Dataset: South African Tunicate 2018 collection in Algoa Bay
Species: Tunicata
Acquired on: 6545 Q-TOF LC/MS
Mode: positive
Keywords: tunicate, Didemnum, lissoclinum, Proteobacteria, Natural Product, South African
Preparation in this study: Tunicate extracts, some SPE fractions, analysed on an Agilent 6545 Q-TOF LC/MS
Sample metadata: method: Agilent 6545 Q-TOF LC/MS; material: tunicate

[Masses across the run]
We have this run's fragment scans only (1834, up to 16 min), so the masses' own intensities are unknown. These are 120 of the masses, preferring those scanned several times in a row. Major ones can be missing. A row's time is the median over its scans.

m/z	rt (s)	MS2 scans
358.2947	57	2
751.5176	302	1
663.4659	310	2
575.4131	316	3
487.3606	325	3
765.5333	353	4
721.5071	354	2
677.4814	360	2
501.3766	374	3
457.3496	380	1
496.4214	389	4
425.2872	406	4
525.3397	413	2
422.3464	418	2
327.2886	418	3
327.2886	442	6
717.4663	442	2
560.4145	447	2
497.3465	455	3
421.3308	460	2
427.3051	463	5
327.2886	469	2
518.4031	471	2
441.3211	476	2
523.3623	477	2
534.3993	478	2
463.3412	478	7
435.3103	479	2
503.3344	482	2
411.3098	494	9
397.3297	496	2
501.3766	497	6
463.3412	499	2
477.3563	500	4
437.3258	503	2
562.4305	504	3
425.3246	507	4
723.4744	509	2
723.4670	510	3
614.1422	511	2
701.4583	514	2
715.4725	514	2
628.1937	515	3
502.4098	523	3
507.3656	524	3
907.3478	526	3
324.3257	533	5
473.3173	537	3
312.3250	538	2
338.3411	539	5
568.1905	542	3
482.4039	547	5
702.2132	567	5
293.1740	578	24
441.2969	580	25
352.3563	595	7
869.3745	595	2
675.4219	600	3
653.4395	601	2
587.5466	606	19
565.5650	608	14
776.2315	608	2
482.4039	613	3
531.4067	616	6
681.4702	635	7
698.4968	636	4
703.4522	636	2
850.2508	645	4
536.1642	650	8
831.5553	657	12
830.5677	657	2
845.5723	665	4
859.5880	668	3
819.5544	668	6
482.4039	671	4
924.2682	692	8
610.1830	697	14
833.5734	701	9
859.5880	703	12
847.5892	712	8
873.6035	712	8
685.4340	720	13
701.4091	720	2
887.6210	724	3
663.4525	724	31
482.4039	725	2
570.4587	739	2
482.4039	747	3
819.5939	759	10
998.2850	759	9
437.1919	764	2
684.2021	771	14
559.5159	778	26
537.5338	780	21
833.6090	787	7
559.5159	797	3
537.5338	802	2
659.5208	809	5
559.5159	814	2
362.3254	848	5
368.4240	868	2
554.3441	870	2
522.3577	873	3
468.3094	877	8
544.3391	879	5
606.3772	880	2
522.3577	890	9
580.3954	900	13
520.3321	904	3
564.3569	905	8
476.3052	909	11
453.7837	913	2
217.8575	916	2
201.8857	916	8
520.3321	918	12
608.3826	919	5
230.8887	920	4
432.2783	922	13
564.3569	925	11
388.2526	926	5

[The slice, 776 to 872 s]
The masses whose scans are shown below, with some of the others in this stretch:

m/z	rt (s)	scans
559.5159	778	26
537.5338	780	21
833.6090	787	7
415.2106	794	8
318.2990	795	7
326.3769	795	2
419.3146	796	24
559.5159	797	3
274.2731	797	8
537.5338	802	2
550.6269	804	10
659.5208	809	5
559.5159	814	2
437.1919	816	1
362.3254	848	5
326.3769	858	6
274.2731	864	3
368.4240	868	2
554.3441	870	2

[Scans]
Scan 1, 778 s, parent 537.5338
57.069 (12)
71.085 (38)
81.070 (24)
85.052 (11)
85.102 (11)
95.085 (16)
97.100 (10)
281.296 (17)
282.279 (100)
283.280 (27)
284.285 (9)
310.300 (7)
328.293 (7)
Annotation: Tentatively N-[2-(hexadecanoylamino)ethyl]hexadecanamide, CCCCCCCCCCCCCCCC(=O)NCCNC(=O)CCCCCCCCCCCCCCC or a related isomer (C34H68N2O2, [M+H]+). This scan alone may not settle the call.
Fragment ions: 57.069: C4H9+; 71.085: C5H11+; 81.070: C6H9+; 85.102: C6H13+; 95.085: C7H11+; 97.100: C7H13+; 281.296: C18H37N2+; 282.279: C18H36NO+

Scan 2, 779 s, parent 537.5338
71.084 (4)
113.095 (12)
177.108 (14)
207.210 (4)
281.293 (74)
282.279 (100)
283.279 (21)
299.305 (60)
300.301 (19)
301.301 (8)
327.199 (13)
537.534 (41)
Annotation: Tentatively N-[2-(hexadecanoylamino)ethyl]hexadecanamide, CCCCCCCCCCCCCCCC(=O)NCCNC(=O)CCCCCCCCCCCCCCC or a related isomer (C34H68N2O2, [M+H]+). Class: Fatty Acyls.
Fragment ions: 113.095: C7H13O+; 207.210: C15H27+; 281.293: C18H37N2+; 282.279: C18H36NO+; 299.305: C18H39N2O+; 537.534: precursor

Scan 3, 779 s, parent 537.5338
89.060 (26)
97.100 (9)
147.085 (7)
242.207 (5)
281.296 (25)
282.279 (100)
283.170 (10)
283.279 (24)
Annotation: Tentatively N-[2-(hexadecanoylamino)ethyl]hexadecanamide, CCCCCCCCCCCCCCCC(=O)NCCNC(=O)CCCCCCCCCCCCCCC or a related isomer (C34H68N2O2, [M+H]+).
Fragment ions: 281.296: C18H37N2+; 282.279: C18H36NO+

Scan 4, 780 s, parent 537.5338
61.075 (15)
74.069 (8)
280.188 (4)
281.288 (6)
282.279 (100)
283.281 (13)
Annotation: Tentatively N-[2-(hexadecanoylamino)ethyl]hexadecanamide, CCCCCCCCCCCCCCCC(=O)NCCNC(=O)CCCCCCCCCCCCCCC or a related isomer (C34H68N2O2, [M+H]+). This scan alone may not settle the call.
Fragment ions: 61.075: C2H9N2+; 282.279: C18H36NO+

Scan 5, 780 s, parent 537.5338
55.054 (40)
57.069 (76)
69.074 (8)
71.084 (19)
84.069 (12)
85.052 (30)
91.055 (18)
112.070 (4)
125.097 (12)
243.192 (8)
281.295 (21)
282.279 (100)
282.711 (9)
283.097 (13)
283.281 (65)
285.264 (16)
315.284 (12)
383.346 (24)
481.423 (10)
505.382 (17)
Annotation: Best ion formula, uncertain: C34H69N2O2+.
Fragment ions: 55.054: C4H7+; 57.069: C4H9+; 91.055: C7H7+; 281.295: C18H37N2+; 282.279: C18H36NO+
Structure candidates for C34H68N2O2 [M+H]+, most likely first: 30% N-[2-(hexadecanoylamino)ethyl]hexadecanamide, CCCCCCCCCCCCCCCC(=O)NCCNC(=O)CCCCCCCCCCCCCCC; 4% 2-hexyl-N-[2-(2-hexyldecanoylamino)ethyl]decanamide, CCCCCCCCC(CCCCCC)C(=O)NCCNC(=O)C(CCCCCC)CCCCCCCC; 66% other

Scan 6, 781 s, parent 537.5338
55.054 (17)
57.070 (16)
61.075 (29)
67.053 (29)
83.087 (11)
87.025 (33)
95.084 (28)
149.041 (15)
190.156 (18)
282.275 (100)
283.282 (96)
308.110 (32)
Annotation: Best ion formula, uncertain: C34H69N2O2+. Some main peaks are unassigned, so the spectrum may be mixed.

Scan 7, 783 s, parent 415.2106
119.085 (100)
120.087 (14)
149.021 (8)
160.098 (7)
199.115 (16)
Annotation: Best ion formula, uncertain: C24H31O6+.
Fragment ions: 119.085: C9H11+

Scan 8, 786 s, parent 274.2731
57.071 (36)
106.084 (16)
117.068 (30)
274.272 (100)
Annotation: Best ion formula, uncertain: C16H36NO2+.

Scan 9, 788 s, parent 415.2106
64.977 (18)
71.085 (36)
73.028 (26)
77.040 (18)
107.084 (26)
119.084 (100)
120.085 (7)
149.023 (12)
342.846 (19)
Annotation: Best ion formula, uncertain: C24H31O6+. Some main peaks are unassigned, so the spectrum may be mixed.

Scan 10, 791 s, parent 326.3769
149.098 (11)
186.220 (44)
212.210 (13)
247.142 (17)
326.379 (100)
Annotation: Best ion formula, uncertain: C22H48N+.

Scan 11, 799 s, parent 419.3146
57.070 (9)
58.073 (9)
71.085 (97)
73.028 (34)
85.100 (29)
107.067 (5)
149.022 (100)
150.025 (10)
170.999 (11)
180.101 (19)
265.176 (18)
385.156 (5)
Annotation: Ion C26H43O4+, likely [M+H]+ of C26H42O4; structure open. Class: Benzene and substituted derivatives. This scan alone may not settle the call.
Fragment ions: 57.070: C4H9+; 71.085: C5H11+; 73.028: C3H5O2+; 85.100: C6H13+
Structure candidates for C26H42O4 [M+H]+, most likely first: 12% Bis(3,5,5-trimethylhexyl) phthalate, CC(CCOC(=O)c1ccccc1C(=O)OCCC(C)CC(C)(C)C)CC(C)(C)C; 11% Diisononyl phthalate, CC(C)CCCCCCOC(=O)c1ccccc1C(=O)OCCCCCCC(C)C; 3% CC(C)CCCCCCCOC(=O)c1ccccc1C(=O)OCCCCCC(C)C; 74% other

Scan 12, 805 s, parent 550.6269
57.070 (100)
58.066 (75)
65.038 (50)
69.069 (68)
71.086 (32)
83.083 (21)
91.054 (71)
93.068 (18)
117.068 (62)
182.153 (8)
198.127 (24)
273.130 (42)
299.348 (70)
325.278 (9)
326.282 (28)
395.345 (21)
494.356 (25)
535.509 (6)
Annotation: Best ion formula, uncertain: C38H80N+.

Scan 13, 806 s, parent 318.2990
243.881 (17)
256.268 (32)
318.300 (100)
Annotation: Best ion formula, uncertain: C18H40NO3+. This scan alone may not settle the call.

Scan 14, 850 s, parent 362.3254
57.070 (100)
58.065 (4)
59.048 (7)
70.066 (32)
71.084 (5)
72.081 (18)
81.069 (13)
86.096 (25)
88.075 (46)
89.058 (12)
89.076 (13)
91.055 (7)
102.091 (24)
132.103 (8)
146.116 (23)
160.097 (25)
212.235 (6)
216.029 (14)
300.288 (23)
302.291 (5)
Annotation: The ion is C20H44NO4+.
Fragment ions: 57.070: C4H9+; 58.065: C3H8N+; 72.081: C4H10N+; 86.096: C5H12N+; 88.075: C4H10NO+; 102.091: C5H12NO+; 132.103: C6H14NO2+; 160.097: C7H14NO3+; 300.288: C18H38NO2+ loss of C2H6O2
Structure candidates, most likely first: 22% CCCCCCCCCCCCN(CCOCCO)CCOCCO as [M+H]+; 7% CCCCCCCCCCCC[N+](CCO)(CCO)CCOCCO as [M]+ (in silico); 71% other

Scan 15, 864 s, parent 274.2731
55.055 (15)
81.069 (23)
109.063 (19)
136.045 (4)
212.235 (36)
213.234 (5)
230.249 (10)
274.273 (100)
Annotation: The ion is C16H36NO2+. This scan alone may not settle the call.

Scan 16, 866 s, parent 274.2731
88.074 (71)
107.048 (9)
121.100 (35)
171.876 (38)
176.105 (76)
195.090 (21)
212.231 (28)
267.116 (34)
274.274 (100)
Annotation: The ion is C16H36NO2+. This scan alone may not settle the call.

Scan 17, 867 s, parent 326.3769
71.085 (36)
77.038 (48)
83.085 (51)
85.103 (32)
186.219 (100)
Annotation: Best ion formula, uncertain: C22H48N+.

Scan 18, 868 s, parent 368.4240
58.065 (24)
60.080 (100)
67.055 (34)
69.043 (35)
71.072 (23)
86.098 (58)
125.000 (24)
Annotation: The ion is C25H54N+. This scan alone may not settle the call.

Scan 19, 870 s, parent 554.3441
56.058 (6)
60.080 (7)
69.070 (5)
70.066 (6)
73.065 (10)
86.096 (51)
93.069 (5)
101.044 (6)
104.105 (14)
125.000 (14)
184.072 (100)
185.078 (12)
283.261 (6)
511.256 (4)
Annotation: Tentatively the lipid PC 18:0;O (C26H52NO9P, [M+H]+).
Fragment ions: 69.070: C5H9+; 70.066: C4H8N+; 73.065: C4H9O+; 86.096: C5H12N+; 93.069: C7H9+; 125.000: C2H6O4P+; 184.072: C5H15NO4P+

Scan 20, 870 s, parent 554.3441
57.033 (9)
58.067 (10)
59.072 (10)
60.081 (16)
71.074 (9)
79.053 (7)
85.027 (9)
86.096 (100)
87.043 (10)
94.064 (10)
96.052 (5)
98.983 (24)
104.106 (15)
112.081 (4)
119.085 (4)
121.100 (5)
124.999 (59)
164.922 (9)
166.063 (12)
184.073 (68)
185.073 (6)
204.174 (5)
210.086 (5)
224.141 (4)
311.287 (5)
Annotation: Tentatively the lipid PC 18:0;O (C26H52NO9P, [M+H]+).
Fragment ions: 57.033: C3H5O+; 60.081: C3H10N+; 86.096: C5H12N+; 87.043: C4H7O2+; 119.085: C9H11+; 124.999: C2H6O4P+; 166.063: C5H13NO3P+; 184.073: C5H15NO4P+; 204.174: C14H22N+; 224.141: C9H23NO3P+

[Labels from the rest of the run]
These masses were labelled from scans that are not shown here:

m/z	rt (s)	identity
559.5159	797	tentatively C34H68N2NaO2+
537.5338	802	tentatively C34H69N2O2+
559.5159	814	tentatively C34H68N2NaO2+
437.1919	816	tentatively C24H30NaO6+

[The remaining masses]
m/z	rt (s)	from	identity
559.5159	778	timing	probably [M+Na]+ of the molecule that gives 537.5338 (tentatively N-[2-(hexadecanoylamino)ethyl]hexadecanamide or an isomer), usually a lab contaminant
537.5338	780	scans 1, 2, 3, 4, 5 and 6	tentatively N-[2-(hexadecanoylamino)ethyl]hexadecanamide or an isomer, C34H68N2O2 [M+H]+, usually a lab contaminant
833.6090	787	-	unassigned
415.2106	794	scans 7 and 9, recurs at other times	tentatively C24H31O6+ (perhaps background, or a peak's tail)
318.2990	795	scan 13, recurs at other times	tentatively C18H40NO3+ (perhaps background, or a peak's tail)
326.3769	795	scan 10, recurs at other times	tentatively C22H48N+ (perhaps background, or a peak's tail)
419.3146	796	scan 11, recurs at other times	probably C26H42O4 [M+H]+ (perhaps background, or a peak's tail)
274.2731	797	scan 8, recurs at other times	tentatively C16H36NO2+ (perhaps background, or a peak's tail)
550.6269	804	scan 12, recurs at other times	tentatively C38H80N+ (perhaps background, or a peak's tail)
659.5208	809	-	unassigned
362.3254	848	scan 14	C20H44NO4+
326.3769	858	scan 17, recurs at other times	tentatively C22H48N+ (perhaps background, or a peak's tail)
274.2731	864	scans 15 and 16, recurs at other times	probably C16H36NO2+ (perhaps background, or a peak's tail)
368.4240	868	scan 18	probably C25H54N+
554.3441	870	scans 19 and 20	tentatively PC 18:0;O, C26H52NO9P [M+H]+

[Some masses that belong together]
- At 780 s, 2 masses probably come from one molecule, tentatively N-[2-(hexadecanoylamino)ethyl]hexadecanamide or an isomer (C34H68N2O2), usually a lab contaminant: 537.5338 [M+H]+ and 559.5159 [M+Na]+.